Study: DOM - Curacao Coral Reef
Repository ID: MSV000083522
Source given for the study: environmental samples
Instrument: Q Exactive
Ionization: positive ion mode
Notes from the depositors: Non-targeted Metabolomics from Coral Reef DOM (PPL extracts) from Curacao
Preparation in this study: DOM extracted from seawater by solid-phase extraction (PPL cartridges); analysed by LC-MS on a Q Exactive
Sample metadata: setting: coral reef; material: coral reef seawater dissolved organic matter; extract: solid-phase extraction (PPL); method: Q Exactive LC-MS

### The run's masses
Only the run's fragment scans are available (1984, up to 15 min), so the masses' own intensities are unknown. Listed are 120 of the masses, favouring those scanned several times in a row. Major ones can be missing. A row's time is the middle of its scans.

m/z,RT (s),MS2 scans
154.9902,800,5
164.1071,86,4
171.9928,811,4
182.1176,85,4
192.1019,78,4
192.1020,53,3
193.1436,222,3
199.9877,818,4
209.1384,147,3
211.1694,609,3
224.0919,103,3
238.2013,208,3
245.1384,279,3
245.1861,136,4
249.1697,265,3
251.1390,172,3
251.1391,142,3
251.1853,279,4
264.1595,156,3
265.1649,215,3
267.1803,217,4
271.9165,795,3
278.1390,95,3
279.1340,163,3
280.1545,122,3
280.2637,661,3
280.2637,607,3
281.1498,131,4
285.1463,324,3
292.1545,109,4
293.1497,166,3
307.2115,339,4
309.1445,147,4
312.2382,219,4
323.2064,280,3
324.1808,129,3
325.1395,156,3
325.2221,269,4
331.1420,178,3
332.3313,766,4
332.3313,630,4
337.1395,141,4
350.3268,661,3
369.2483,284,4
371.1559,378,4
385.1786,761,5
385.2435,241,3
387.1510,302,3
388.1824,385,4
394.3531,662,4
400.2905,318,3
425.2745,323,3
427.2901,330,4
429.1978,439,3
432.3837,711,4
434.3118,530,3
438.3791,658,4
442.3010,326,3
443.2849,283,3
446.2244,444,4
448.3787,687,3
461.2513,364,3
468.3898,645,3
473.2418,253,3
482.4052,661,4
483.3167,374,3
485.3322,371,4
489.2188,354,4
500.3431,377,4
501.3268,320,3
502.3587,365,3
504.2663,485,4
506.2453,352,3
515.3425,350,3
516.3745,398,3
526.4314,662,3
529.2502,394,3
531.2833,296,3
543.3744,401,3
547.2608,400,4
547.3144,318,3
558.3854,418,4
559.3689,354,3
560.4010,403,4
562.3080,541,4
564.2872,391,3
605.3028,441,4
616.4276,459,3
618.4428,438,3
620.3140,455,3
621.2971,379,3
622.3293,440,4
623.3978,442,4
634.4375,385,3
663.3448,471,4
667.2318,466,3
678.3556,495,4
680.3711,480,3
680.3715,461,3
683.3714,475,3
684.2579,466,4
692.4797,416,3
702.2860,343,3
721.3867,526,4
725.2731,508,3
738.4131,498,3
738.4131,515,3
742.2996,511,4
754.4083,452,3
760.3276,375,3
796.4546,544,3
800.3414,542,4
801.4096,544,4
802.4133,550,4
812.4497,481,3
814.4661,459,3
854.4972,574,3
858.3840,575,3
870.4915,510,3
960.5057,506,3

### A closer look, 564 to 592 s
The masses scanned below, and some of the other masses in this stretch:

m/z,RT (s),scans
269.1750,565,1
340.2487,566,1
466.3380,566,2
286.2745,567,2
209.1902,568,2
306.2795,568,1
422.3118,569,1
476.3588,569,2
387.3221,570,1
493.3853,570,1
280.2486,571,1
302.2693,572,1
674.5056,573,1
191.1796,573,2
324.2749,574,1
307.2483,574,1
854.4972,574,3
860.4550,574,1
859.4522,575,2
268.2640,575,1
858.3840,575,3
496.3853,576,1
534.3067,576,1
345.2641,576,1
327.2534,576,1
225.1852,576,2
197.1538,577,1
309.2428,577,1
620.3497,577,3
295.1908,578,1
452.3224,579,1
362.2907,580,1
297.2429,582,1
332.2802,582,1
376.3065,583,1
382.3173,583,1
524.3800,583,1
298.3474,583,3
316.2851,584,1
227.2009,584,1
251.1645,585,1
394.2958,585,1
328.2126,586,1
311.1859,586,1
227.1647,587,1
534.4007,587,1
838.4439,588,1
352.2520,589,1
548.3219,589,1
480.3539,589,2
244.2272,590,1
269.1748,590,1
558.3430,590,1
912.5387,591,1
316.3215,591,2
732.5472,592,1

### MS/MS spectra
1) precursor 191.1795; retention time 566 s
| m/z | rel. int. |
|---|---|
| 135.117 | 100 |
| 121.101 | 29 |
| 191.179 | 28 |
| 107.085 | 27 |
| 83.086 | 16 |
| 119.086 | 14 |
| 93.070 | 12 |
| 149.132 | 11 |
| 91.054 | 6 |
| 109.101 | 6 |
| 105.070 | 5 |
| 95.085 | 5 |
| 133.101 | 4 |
The ion is C14H23+.
Peaks:
m/z 191.179 precursor
m/z 149.132 C11H17+ (loss of C3H6)
m/z 135.117 C10H15+ (loss of C4H8)
m/z 133.101 C10H13+ (loss of C4H10)
m/z 121.101 C9H13+ (loss of C5H10)
m/z 119.086 C9H11+ (loss of C5H12)
m/z 109.101 C8H13+ (loss of C6H10)
m/z 107.085 C8H11+ (loss of C6H12)
m/z 105.070 C8H9+ (loss of C6H14)
m/z 95.085 C7H11+ (loss of C7H12)
m/z 93.070 C7H9+ (loss of C7H14)
m/z 91.054 C7H7+
m/z 83.086 C6H11+

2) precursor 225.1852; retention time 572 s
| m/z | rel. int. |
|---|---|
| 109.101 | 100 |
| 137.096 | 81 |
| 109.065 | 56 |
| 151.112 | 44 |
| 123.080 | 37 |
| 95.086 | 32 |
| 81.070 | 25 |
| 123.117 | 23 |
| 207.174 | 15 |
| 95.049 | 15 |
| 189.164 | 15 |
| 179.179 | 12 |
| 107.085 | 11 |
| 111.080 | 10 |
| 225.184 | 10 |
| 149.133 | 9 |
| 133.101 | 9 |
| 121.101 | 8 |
The ion is C14H25O2+.
Peaks:
m/z 225.184 precursor
m/z 207.174 C14H23O+ (loss of H2O)
m/z 189.164 C14H21+ (loss of 2 H2O)
m/z 179.179 C13H23+ (loss of CH2O2)
m/z 151.112 C10H15O+ (loss of C4H10O)
m/z 149.133 C11H17+ (loss of C3H8O2)
m/z 137.096 C9H13O+ (loss of C5H12O)
m/z 123.117 C9H15+
m/z 123.080 C8H11O+
m/z 121.101 C9H13+
m/z 111.080 C7H11O+
m/z 109.101 C8H13+
m/z 109.065 C7H9O+
m/z 107.085 C8H11+
m/z 95.086 C7H11+
m/z 95.049 C6H7O+
m/z 81.070 C6H9+

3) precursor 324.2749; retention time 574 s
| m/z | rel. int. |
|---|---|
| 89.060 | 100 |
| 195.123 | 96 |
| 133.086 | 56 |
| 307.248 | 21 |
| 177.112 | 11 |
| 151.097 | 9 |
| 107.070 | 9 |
[M+NH4]+ of C16H34O5, probably CCCCCCCCOCCOCCOCCOCCO. Likely class: Organooxygen compounds.
Peaks:
m/z 307.248 C16H35O5+ (loss of NH3)
m/z 195.123 C8H19O5+
m/z 177.112 C8H17O4+
m/z 151.097 C6H15O4+
m/z 133.086 C6H13O3+
m/z 107.070 C4H11O3+
m/z 89.060 C4H9O2+
Chance of each structure for C16H34O5 [M+NH4]+:
CCCCCCCCOCCOCCOCCOCCO: 0.72
none of these: 0.28

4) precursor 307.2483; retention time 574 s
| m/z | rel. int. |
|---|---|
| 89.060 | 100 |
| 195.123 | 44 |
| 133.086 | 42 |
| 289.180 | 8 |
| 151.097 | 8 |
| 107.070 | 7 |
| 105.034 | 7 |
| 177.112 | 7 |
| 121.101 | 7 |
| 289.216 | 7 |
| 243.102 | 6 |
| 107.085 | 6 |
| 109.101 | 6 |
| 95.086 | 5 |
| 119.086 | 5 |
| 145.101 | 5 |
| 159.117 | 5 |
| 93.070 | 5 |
Appears at about the same time as scan 3, and together they fit one molecule, C16H34O5, as [M+NH4]+ there and [M+H]+ here. That would make the ion C16H35O5+.
Peaks:
m/z 195.123 C8H19O5+
m/z 177.112 C8H17O4+
m/z 159.117 C12H15+
m/z 151.097 C6H15O4+
m/z 145.101 C11H13+
m/z 133.086 C6H13O3+
m/z 121.101 C9H13+
m/z 119.086 C9H11+
m/z 109.101 C8H13+
m/z 107.085 C8H11+
m/z 107.070 C4H11O3+
m/z 95.086 C7H11+
m/z 93.070 C7H9+
m/z 89.060 C4H9O2+
Chance of each structure for C16H34O5 [M+H]+:
CCCCCCCCOCCOCCOCCOCCO: 0.28
none of these: 0.72

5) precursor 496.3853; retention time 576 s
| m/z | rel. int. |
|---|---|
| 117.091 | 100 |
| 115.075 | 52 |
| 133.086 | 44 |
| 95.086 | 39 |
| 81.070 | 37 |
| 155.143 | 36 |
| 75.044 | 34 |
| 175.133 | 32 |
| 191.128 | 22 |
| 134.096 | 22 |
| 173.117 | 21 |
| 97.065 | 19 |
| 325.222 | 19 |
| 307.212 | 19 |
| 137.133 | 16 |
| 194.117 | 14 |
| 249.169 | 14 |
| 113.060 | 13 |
Ranked ion formulas (unconfirmed): C25H54NO8+, score 0.57. Assuming C25H54NO8+: peaks explained: 325.222 C15H33O7+, 307.212 C15H31O6+, 249.169 C12H25O5+, 194.117 C11H16NO2+, 191.128 C9H19O4+, 175.133 C9H19O3+, 173.117 C9H17O3+, 155.143 C10H19O+, 137.133 C10H17+, 133.086 C6H13O3+, 117.091 C6H13O2+, 115.075 C6H11O2+, 113.060 C6H9O2+, 97.065 C6H9O+, 95.086 C7H11+, 81.070 C6H9+, 75.044 C3H7O2+.

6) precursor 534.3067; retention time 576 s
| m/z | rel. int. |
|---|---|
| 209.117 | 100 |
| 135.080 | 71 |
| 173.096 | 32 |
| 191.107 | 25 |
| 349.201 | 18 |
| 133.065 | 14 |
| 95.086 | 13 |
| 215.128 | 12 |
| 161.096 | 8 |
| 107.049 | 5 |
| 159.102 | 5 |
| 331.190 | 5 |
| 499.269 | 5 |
Ion C29H44NO8+, likely [M+NH4]+ of C29H40O8; structure open.
Peaks:
m/z 499.269 C29H39O7+ (loss of H2O + NH3)
m/z 349.201 C20H29O5+
m/z 331.190 C20H27O4+
m/z 215.128 C11H19O4+
m/z 209.117 C12H17O3+
m/z 191.107 C12H15O2+
m/z 173.096 C12H13O+
m/z 161.096 C11H13O+
m/z 159.102 C8H15O3+
m/z 135.080 C9H11O+
m/z 133.065 C9H9O+
m/z 107.049 C7H7O+
m/z 95.086 C7H11+

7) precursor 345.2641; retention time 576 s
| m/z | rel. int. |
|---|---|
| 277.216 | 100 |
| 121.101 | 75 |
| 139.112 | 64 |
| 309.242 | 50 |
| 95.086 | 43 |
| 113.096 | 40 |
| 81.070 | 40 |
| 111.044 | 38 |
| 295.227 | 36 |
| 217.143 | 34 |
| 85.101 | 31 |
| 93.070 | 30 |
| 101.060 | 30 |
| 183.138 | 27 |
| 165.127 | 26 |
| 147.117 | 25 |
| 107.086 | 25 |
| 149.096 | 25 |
Tentatively the lipid FA 18:1;O3 methyl ester (C19H36O5, [M+H]+).
Peaks:
m/z 309.242 C19H33O3+ (loss of 2 H2O)
m/z 295.227 C18H31O3+
m/z 277.216 C18H29O2+
m/z 217.143 C11H21O4+
m/z 183.138 C11H19O2+
m/z 165.127 C11H17O+
m/z 149.096 C10H13O+
m/z 147.117 C11H15+
m/z 139.112 C9H15O+
m/z 121.101 C9H13+
m/z 113.096 C7H13O+
m/z 111.044 C6H7O2+
m/z 107.086 C8H11+
m/z 101.060 C5H9O2+
m/z 95.086 C7H11+
m/z 93.070 C7H9+
m/z 85.101 C6H13+
m/z 81.070 C6H9+

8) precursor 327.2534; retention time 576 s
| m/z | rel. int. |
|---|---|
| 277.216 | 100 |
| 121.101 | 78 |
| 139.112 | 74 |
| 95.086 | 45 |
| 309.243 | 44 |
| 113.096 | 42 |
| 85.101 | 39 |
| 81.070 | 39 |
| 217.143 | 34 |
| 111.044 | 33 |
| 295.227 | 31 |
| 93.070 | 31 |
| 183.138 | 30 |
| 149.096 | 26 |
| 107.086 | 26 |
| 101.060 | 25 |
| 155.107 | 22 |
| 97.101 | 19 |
Comes out with scan 7, and together they fit one molecule, C19H36O5, as [M+H]+ there and [M+H-H2O]+ here. That would make the ion C19H35O4+.
Peaks:
m/z 309.243 C19H33O3+ (loss of H2O)
m/z 295.227 C18H31O3+ (loss of CH4O)
m/z 277.216 C18H29O2+
m/z 217.143 C11H21O4+
m/z 183.138 C11H19O2+
m/z 155.107 C9H15O2+
m/z 149.096 C10H13O+
m/z 139.112 C9H15O+
m/z 121.101 C9H13+
m/z 113.096 C7H13O+
m/z 111.044 C6H7O2+
m/z 107.086 C8H11+
m/z 101.060 C5H9O2+
m/z 97.101 C7H13+
m/z 95.086 C7H11+
m/z 93.070 C7H9+
m/z 85.101 C6H13+
m/z 81.070 C6H9+

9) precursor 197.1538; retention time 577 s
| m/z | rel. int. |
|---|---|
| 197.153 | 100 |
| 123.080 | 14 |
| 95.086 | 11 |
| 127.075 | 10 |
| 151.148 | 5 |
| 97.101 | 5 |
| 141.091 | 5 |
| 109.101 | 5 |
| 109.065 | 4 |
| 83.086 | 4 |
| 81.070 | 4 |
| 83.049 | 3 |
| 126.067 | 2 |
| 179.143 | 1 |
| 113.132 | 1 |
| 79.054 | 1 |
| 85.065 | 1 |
Ion C12H21O2+, likely [M+H]+ of C12H20O2; structure open.
Peaks:
m/z 197.153 precursor
m/z 179.143 C12H19O+ (loss of H2O)
m/z 151.148 C11H19+ (loss of CH2O2)
m/z 141.091 C8H13O2+ (loss of C4H8)
m/z 127.075 C7H11O2+ (loss of C5H10)
m/z 123.080 C8H11O+ (loss of C4H10O)
m/z 113.132 C8H17+ (loss of C4H4O2)
m/z 109.101 C8H13+ (loss of C4H8O2)
m/z 109.065 C7H9O+ (loss of C5H12O)
m/z 97.101 C7H13+
m/z 95.086 C7H11+
m/z 85.065 C5H9O+
m/z 83.086 C6H11+
m/z 83.049 C5H7O+
m/z 81.070 C6H9+
m/z 79.054 C6H7+
Chance of each structure for C12H20O2 [M+H]+:
3,4,5-Trimethyl-5-pentyl-5H-furan-2-one, CCCCCC1(C)OC(=O)C(C)=C1C: 0.09
2-hexyl-2,5-dimethylfuran-3-one, CCCCCCC1(C)OC(C)=CC1=O: 0.04
4-hexyl-5,5-dimethylfuran-2-one, CCCCCCC1=CC(=O)OC1(C)C: 0.03
none of these: 0.84

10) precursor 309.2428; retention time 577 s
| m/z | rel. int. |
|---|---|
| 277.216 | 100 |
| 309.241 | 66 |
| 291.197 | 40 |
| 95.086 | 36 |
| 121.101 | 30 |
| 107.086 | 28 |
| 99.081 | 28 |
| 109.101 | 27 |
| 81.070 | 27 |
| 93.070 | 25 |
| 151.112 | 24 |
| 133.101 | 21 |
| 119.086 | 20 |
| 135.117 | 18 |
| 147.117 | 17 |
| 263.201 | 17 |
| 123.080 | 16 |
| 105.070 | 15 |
Elutes with scan 7, and together they fit one molecule, C19H36O5, as [M+H]+ there and [M+H-2H2O]+ here. That would make the ion C19H33O3+.
Peaks:
m/z 309.241 precursor
m/z 277.216 C18H29O2+ (loss of CH4O)
m/z 263.201 C17H27O2+ (loss of C2H6O)
m/z 151.112 C10H15O+
m/z 147.117 C11H15+
m/z 135.117 C10H15+
m/z 133.101 C10H13+
m/z 123.080 C8H11O+
m/z 121.101 C9H13+
m/z 119.086 C9H11+
m/z 109.101 C8H13+
m/z 107.086 C8H11+
m/z 105.070 C8H9+
m/z 99.081 C6H11O+
m/z 95.086 C7H11+
m/z 93.070 C7H9+
m/z 81.070 C6H9+

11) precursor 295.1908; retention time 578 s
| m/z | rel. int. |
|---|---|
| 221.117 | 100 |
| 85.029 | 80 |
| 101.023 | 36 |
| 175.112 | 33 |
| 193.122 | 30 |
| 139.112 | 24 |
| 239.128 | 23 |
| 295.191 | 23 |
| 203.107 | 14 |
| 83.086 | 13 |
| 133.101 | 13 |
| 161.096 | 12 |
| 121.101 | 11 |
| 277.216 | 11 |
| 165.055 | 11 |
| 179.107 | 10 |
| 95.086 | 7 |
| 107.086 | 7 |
Ion C17H27O4+, likely [M+H]+ of C17H26O4; structure open.
Peaks:
m/z 295.191 precursor
m/z 239.128 C13H19O4+ (loss of C4H8)
m/z 221.117 C13H17O3+ (loss of C4H10O)
m/z 193.122 C12H17O2+
m/z 179.107 C11H15O2+
m/z 175.112 C12H15O+
m/z 165.055 C9H9O3+
m/z 161.096 C11H13O+
m/z 139.112 C9H15O+
m/z 133.101 C10H13+
m/z 121.101 C9H13+
m/z 107.086 C8H11+
m/z 101.023 C4H5O3+
m/z 95.086 C7H11+
m/z 85.029 C4H5O2+
m/z 83.086 C6H11+

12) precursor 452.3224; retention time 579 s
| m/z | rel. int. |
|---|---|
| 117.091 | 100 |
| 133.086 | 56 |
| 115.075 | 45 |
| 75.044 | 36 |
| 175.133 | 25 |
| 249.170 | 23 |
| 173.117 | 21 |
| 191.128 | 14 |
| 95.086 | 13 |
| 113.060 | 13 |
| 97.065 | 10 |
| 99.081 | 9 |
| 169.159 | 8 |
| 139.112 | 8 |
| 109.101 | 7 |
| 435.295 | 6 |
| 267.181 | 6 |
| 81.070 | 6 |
Ion C22H46NO8+, likely [M+NH4]+ of C22H42O8; structure open.
Peaks:
m/z 435.295 C22H43O8+ (loss of NH3)
m/z 267.181 C12H27O6+
m/z 249.170 C12H25O5+
m/z 191.128 C9H19O4+
m/z 175.133 C9H19O3+
m/z 173.117 C9H17O3+
m/z 169.159 C11H21O+
m/z 139.112 C9H15O+
m/z 133.086 C6H13O3+
m/z 117.091 C6H13O2+
m/z 115.075 C6H11O2+
m/z 113.060 C6H9O2+
m/z 109.101 C8H13+
m/z 99.081 C6H11O+
m/z 97.065 C6H9O+
m/z 95.086 C7H11+
m/z 81.070 C6H9+
m/z 75.044 C3H7O2+

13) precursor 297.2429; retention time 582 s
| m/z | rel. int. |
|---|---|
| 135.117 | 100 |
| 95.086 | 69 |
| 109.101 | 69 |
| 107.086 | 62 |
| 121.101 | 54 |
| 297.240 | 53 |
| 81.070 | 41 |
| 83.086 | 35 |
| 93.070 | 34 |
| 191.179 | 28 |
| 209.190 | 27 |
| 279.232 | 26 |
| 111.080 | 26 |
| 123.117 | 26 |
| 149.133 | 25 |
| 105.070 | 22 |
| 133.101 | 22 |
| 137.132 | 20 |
Tentative: FA 18:2;O (C18H32O3, [M+H]+).
Peaks:
m/z 297.240 precursor
m/z 279.232 C18H31O2+ (loss of H2O)
m/z 149.133 C11H17+
m/z 137.132 C10H17+
m/z 135.117 C10H15+
m/z 133.101 C10H13+
m/z 123.117 C9H15+
m/z 121.101 C9H13+
m/z 111.080 C7H11O+
m/z 109.101 C8H13+
m/z 107.086 C8H11+
m/z 105.070 C8H9+
m/z 95.086 C7H11+
m/z 93.070 C7H9+
m/z 83.086 C6H11+
m/z 81.070 C6H9+

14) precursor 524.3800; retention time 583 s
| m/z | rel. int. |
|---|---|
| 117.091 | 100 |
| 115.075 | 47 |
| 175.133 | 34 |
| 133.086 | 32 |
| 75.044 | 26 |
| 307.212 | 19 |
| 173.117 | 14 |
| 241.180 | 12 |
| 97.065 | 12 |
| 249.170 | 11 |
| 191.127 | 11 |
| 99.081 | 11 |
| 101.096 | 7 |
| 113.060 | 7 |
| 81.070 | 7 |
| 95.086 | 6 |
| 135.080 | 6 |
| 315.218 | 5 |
Ion C26H54NO9+, likely [M+NH4]+ of C26H50O9; structure open.
Peaks:
m/z 307.212 C15H31O6+
m/z 249.170 C12H25O5+
m/z 241.180 C14H25O3+
m/z 191.127 C9H19O4+
m/z 175.133 C9H19O3+
m/z 173.117 C9H17O3+
m/z 135.080 C9H11O+
m/z 133.086 C6H13O3+
m/z 117.091 C6H13O2+
m/z 115.075 C6H11O2+
m/z 113.060 C6H9O2+
m/z 101.096 C6H13O+
m/z 99.081 C6H11O+
m/z 97.065 C6H9O+
m/z 95.086 C7H11+
m/z 81.070 C6H9+
m/z 75.044 C3H7O2+

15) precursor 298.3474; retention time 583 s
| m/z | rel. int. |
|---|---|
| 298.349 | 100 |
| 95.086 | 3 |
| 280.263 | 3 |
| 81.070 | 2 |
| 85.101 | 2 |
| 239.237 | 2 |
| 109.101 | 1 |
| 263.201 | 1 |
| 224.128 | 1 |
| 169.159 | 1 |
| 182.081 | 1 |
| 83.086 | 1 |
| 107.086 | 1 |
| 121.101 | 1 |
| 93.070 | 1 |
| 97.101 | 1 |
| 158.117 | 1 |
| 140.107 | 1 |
Best ion formula, uncertain: C20H44N+.

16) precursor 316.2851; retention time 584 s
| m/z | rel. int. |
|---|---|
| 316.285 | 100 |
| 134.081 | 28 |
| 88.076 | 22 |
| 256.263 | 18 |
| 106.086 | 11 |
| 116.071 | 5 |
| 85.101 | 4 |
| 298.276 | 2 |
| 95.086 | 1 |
Ion C18H38NO3+, likely [M+H]+ of C18H37NO3; structure open.
Peaks:
m/z 316.285 precursor
m/z 256.263 C16H34NO+ (loss of C2H4O2)
m/z 134.081 C5H12NO3+
m/z 116.071 C5H10NO2+
m/z 106.086 C4H12NO2+
m/z 95.086 C7H11+
m/z 88.076 C4H10NO+
m/z 85.101 C6H13+

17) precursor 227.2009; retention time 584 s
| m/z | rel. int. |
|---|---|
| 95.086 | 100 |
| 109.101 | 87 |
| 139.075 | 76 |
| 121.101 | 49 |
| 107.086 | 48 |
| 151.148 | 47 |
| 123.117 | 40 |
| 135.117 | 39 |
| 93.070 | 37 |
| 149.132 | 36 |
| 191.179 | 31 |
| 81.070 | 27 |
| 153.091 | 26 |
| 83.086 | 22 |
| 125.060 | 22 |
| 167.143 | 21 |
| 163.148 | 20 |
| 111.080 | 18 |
Ion C14H27O2+, likely [M+H]+ of C14H26O2; structure open.
Peaks:
m/z 191.179 C14H23+ (loss of 2 H2O)
m/z 167.143 C11H19O+ (loss of C3H8O)
m/z 163.148 C12H19+
m/z 151.148 C11H19+ (loss of C3H8O2)
m/z 149.132 C11H17+
m/z 123.117 C9H15+
m/z 121.101 C9H13+
m/z 111.080 C7H11O+
m/z 109.101 C8H13+
m/z 107.086 C8H11+
m/z 95.086 C7H11+
m/z 93.070 C7H9+
m/z 83.086 C6H11+
m/z 81.070 C6H9+

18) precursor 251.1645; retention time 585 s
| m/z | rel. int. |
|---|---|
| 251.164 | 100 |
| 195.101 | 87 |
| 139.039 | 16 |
The ion is C15H23O3+.
Peaks:
m/z 251.164 precursor
m/z 195.101 C11H15O3+ (loss of C4H8)
m/z 139.039 C7H7O3+

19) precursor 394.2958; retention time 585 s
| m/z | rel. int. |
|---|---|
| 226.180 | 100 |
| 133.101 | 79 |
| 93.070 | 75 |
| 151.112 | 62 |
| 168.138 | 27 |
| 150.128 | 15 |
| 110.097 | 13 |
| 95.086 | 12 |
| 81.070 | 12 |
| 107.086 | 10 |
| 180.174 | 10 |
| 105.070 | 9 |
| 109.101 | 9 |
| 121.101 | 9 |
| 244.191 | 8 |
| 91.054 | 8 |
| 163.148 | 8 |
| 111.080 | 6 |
The ion is C23H40NO4+. Likely class: Fatty Acyls.
Peaks:
m/z 244.191 C13H26NO3+
m/z 226.180 C13H24NO2+
m/z 180.174 C12H22N+
m/z 168.138 C10H18NO+
m/z 163.148 C12H19+
m/z 151.112 C10H15O+
m/z 150.128 C10H16N+
m/z 133.101 C10H13+
m/z 121.101 C9H13+
m/z 111.080 C7H11O+
m/z 110.097 C7H12N+
m/z 109.101 C8H13+
m/z 107.086 C8H11+
m/z 105.070 C8H9+
m/z 95.086 C7H11+
m/z 93.070 C7H9+
m/z 91.054 C7H7+
m/z 81.070 C6H9+

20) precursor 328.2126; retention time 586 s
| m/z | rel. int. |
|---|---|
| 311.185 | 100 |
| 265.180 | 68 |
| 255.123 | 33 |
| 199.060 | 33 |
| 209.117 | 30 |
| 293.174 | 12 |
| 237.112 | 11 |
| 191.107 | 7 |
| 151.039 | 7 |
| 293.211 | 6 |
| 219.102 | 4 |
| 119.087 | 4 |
Ion C17H30NO5+, likely [M+NH4]+ of C17H26O5; structure open.
Peaks:
m/z 311.185 C17H27O5+ (loss of NH3)
m/z 293.174 C17H25O4+ (loss of H2O + NH3)
m/z 265.180 C16H25O3+ (loss of CH5NO2)
m/z 255.123 C13H19O5+ (loss of C4H11N)
m/z 209.117 C12H17O3+
m/z 199.060 C9H11O5+
m/z 151.039 C8H7O3+

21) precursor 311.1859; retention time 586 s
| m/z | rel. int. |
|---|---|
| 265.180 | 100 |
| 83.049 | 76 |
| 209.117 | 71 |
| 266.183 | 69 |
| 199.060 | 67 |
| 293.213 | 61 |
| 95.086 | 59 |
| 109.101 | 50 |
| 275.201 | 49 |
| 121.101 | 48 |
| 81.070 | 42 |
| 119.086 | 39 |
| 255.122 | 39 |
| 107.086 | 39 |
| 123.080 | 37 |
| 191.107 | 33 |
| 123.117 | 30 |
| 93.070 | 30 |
Comes out with scan 20, and together they fit one molecule, C17H26O5, as [M+NH4]+ there and [M+H]+ here. So this ion is probably C17H27O5+.
Peaks:
m/z 265.180 C16H25O3+ (loss of CH2O2)
m/z 255.122 C13H19O5+ (loss of C4H8)
m/z 209.117 C12H17O3+
m/z 199.060 C9H11O5+
m/z 191.107 C12H15O2+
m/z 123.117 C9H15+
m/z 123.080 C8H11O+
m/z 121.101 C9H13+
m/z 119.086 C9H11+
m/z 109.101 C8H13+
m/z 107.086 C8H11+
m/z 95.086 C7H11+
m/z 93.070 C7H9+
m/z 83.049 C5H7O+
m/z 81.070 C6H9+

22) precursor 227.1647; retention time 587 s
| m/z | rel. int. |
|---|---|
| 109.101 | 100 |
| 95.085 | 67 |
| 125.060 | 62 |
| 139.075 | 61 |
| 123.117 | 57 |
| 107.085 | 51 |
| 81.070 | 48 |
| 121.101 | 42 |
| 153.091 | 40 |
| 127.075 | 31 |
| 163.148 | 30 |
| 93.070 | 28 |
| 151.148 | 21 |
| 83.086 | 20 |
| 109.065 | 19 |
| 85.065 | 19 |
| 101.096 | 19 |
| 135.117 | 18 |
Ion C13H23O3+, likely [M+H]+ of C13H22O3; structure open.
Peaks:
m/z 163.148 C12H19+ (loss of CH2O2 + H2O)
m/z 153.091 C9H13O2+ (loss of C4H10O)
m/z 151.148 C11H19+ (loss of C2H4O3)
m/z 139.075 C8H11O2+ (loss of C5H12O)
m/z 135.117 C10H15+ (loss of C3H8O3)
m/z 127.075 C7H11O2+
m/z 125.060 C7H9O2+
m/z 123.117 C9H15+
m/z 121.101 C9H13+
m/z 109.101 C8H13+
m/z 109.065 C7H9O+
m/z 107.085 C8H11+
m/z 101.096 C6H13O+
m/z 95.085 C7H11+
m/z 93.070 C7H9+
m/z 85.065 C5H9O+
m/z 83.086 C6H11+
m/z 81.070 C6H9+

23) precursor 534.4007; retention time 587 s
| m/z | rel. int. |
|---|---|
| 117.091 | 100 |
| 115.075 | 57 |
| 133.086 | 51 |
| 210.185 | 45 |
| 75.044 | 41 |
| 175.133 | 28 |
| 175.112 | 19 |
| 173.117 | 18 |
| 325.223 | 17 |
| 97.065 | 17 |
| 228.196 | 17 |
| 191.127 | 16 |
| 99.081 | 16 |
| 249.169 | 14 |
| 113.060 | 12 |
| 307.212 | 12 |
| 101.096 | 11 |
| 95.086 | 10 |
The ion is C28H56NO8+.
Peaks:
m/z 325.223 C15H33O7+
m/z 307.212 C15H31O6+
m/z 249.169 C12H25O5+
m/z 228.196 C13H26NO2+
m/z 210.185 C13H24NO+
m/z 191.127 C9H19O4+
m/z 175.133 C9H19O3+
m/z 175.112 C12H15O+
m/z 173.117 C9H17O3+
m/z 117.091 C6H13O2+
m/z 115.075 C6H11O2+
m/z 113.060 C6H9O2+
m/z 101.096 C6H13O+
m/z 99.081 C6H11O+
m/z 97.065 C6H9O+
m/z 95.086 C7H11+
m/z 75.044 C3H7O2+

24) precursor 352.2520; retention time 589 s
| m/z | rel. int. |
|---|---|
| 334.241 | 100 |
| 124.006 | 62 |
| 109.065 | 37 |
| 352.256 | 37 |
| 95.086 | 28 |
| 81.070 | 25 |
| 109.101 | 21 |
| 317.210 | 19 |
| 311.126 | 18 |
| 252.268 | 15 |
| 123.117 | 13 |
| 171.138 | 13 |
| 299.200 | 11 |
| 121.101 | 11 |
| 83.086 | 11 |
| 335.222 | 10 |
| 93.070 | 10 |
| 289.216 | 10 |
Ion C17H38NO4S+, likely [M+H]+ of C17H37NO4S; structure open.
Peaks:
m/z 334.241 C17H36NO3S+ (loss of H2O)
m/z 252.268 C17H34N+
m/z 171.138 C10H19O2+
m/z 124.006 C2H6NO3S+
m/z 123.117 C9H15+
m/z 121.101 C9H13+
m/z 109.101 C8H13+
m/z 109.065 C7H9O+
m/z 95.086 C7H11+
m/z 93.070 C7H9+
m/z 83.086 C6H11+
m/z 81.070 C6H9+

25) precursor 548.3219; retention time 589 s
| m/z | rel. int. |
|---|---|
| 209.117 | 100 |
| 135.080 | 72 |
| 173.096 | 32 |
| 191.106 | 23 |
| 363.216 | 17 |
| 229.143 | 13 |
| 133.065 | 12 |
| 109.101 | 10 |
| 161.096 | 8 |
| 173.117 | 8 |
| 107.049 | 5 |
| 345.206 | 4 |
Ion C30H46NO8+, likely [M+NH4]+ of C30H42O8; structure open.
Peaks:
m/z 363.216 C21H31O5+
m/z 345.206 C21H29O4+
m/z 229.143 C12H21O4+
m/z 209.117 C12H17O3+
m/z 191.106 C12H15O2+
m/z 173.117 C9H17O3+
m/z 173.096 C12H13O+
m/z 161.096 C11H13O+
m/z 135.080 C9H11O+
m/z 133.065 C9H9O+
m/z 109.101 C8H13+
m/z 107.049 C7H7O+

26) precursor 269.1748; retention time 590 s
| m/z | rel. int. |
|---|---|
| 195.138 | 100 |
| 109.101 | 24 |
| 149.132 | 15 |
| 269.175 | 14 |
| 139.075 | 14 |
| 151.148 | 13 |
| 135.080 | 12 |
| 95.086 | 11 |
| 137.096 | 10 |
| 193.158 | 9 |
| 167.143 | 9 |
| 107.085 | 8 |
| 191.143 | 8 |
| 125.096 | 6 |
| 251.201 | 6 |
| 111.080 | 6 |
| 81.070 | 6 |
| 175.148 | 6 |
Ion C15H25O4+, likely [M+H]+ of C15H24O4; structure open.
Peaks:
m/z 269.175 precursor
m/z 195.138 C12H19O2+ (loss of C3H6O2)
m/z 193.158 C13H21O+ (loss of C2H4O3)
m/z 191.143 C13H19O+ (loss of C2H6O3)
m/z 175.148 C13H19+ (loss of C2H6O4)
m/z 167.143 C11H19O+
m/z 151.148 C11H19+
m/z 149.132 C11H17+
m/z 139.075 C8H11O2+
m/z 137.096 C9H13O+
m/z 135.080 C9H11O+
m/z 125.096 C8H13O+
m/z 111.080 C7H11O+
m/z 109.101 C8H13+
m/z 107.085 C8H11+
m/z 95.086 C7H11+
m/z 81.070 C6H9+

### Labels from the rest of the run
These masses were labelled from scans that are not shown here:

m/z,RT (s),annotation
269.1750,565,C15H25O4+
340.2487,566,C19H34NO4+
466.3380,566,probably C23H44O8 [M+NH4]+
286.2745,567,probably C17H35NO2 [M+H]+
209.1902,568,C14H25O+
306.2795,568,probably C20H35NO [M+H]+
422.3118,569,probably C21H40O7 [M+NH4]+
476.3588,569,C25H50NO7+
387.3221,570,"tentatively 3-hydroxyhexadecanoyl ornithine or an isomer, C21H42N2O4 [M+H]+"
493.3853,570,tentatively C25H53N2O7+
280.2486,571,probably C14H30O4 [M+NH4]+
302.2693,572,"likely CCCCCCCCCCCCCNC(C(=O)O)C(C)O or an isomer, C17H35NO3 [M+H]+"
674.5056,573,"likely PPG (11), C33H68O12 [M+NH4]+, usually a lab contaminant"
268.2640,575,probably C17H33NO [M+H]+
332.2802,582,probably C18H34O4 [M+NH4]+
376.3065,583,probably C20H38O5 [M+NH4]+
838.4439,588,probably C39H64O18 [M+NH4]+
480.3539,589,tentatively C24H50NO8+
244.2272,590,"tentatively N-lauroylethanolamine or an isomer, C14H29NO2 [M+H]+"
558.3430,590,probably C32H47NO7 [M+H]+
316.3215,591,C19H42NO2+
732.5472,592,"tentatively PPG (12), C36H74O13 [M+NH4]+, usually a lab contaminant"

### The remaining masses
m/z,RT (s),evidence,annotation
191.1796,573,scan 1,C14H23+
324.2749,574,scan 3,"likely CCCCCCCCOCCOCCOCCOCCO, C16H34O5 [M+NH4]+, usually a lab contaminant"
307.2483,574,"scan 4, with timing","probably [M+H]+ of the molecule that gives 324.2749 (likely CCCCCCCCOCCOCCOCCOCCO), usually a lab contaminant"
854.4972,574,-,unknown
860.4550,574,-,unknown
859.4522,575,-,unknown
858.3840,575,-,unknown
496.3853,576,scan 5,unknown
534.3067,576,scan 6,probably C29H40O8 [M+NH4]+
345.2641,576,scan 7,"tentatively FA 18:1;O3 methyl ester, C19H36O5 [M+H]+"
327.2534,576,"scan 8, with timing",probably [M+H-H2O]+ of the molecule that gives 345.2641 (tentatively FA 18:1;O3 methyl ester)
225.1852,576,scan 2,C14H25O2+
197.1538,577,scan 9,probably C12H20O2 [M+H]+
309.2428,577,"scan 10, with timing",probably [M+H-2H2O]+ of the molecule that gives 345.2641 (tentatively FA 18:1;O3 methyl ester)
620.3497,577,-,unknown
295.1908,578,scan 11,probably C17H26O4 [M+H]+
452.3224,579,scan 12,probably C22H42O8 [M+NH4]+
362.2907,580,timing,probably [M+NH4]+ of the molecule that gives 345.2641 (tentatively FA 18:1;O3 methyl ester)
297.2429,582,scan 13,"tentatively FA 18:2;O or an isomer, C18H32O3 [M+H]+"
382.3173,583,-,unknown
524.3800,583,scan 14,probably C26H50O9 [M+NH4]+
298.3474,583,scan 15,tentatively C20H44N+
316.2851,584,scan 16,probably C18H37NO3 [M+H]+
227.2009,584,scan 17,probably C14H26O2 [M+H]+
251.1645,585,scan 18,C15H23O3+
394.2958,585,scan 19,C23H40NO4+
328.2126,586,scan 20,probably C17H26O5 [M+NH4]+
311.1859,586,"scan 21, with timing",probably [M+H]+ of the molecule that gives 328.2126 (C17H26O5)
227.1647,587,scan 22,probably C13H22O3 [M+H]+
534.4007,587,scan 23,C28H56NO8+
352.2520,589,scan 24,probably C17H37NO4S [M+H]+
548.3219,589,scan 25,probably C30H42O8 [M+NH4]+
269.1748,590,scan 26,probably C15H24O4 [M+H]+
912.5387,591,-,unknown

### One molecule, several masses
- At 574 s, 2 masses probably come from one molecule, likely CCCCCCCCOCCOCCOCCOCCO (C16H34O5), usually a lab contaminant: 324.2749 [M+NH4]+ and 307.2483 [M+H]+.
- At 576 s, 4 masses probably come from one molecule, tentatively FA 18:1;O3 methyl ester (C19H36O5): 345.2641 [M+H]+, 362.2907 [M+NH4]+, 327.2534 [M+H-H2O]+ and 309.2428 [M+H-2H2O]+.
- At 586 s, 2 masses probably come from one molecule, C17H26O5: 328.2126 [M+NH4]+ and 311.1859 [M+H]+.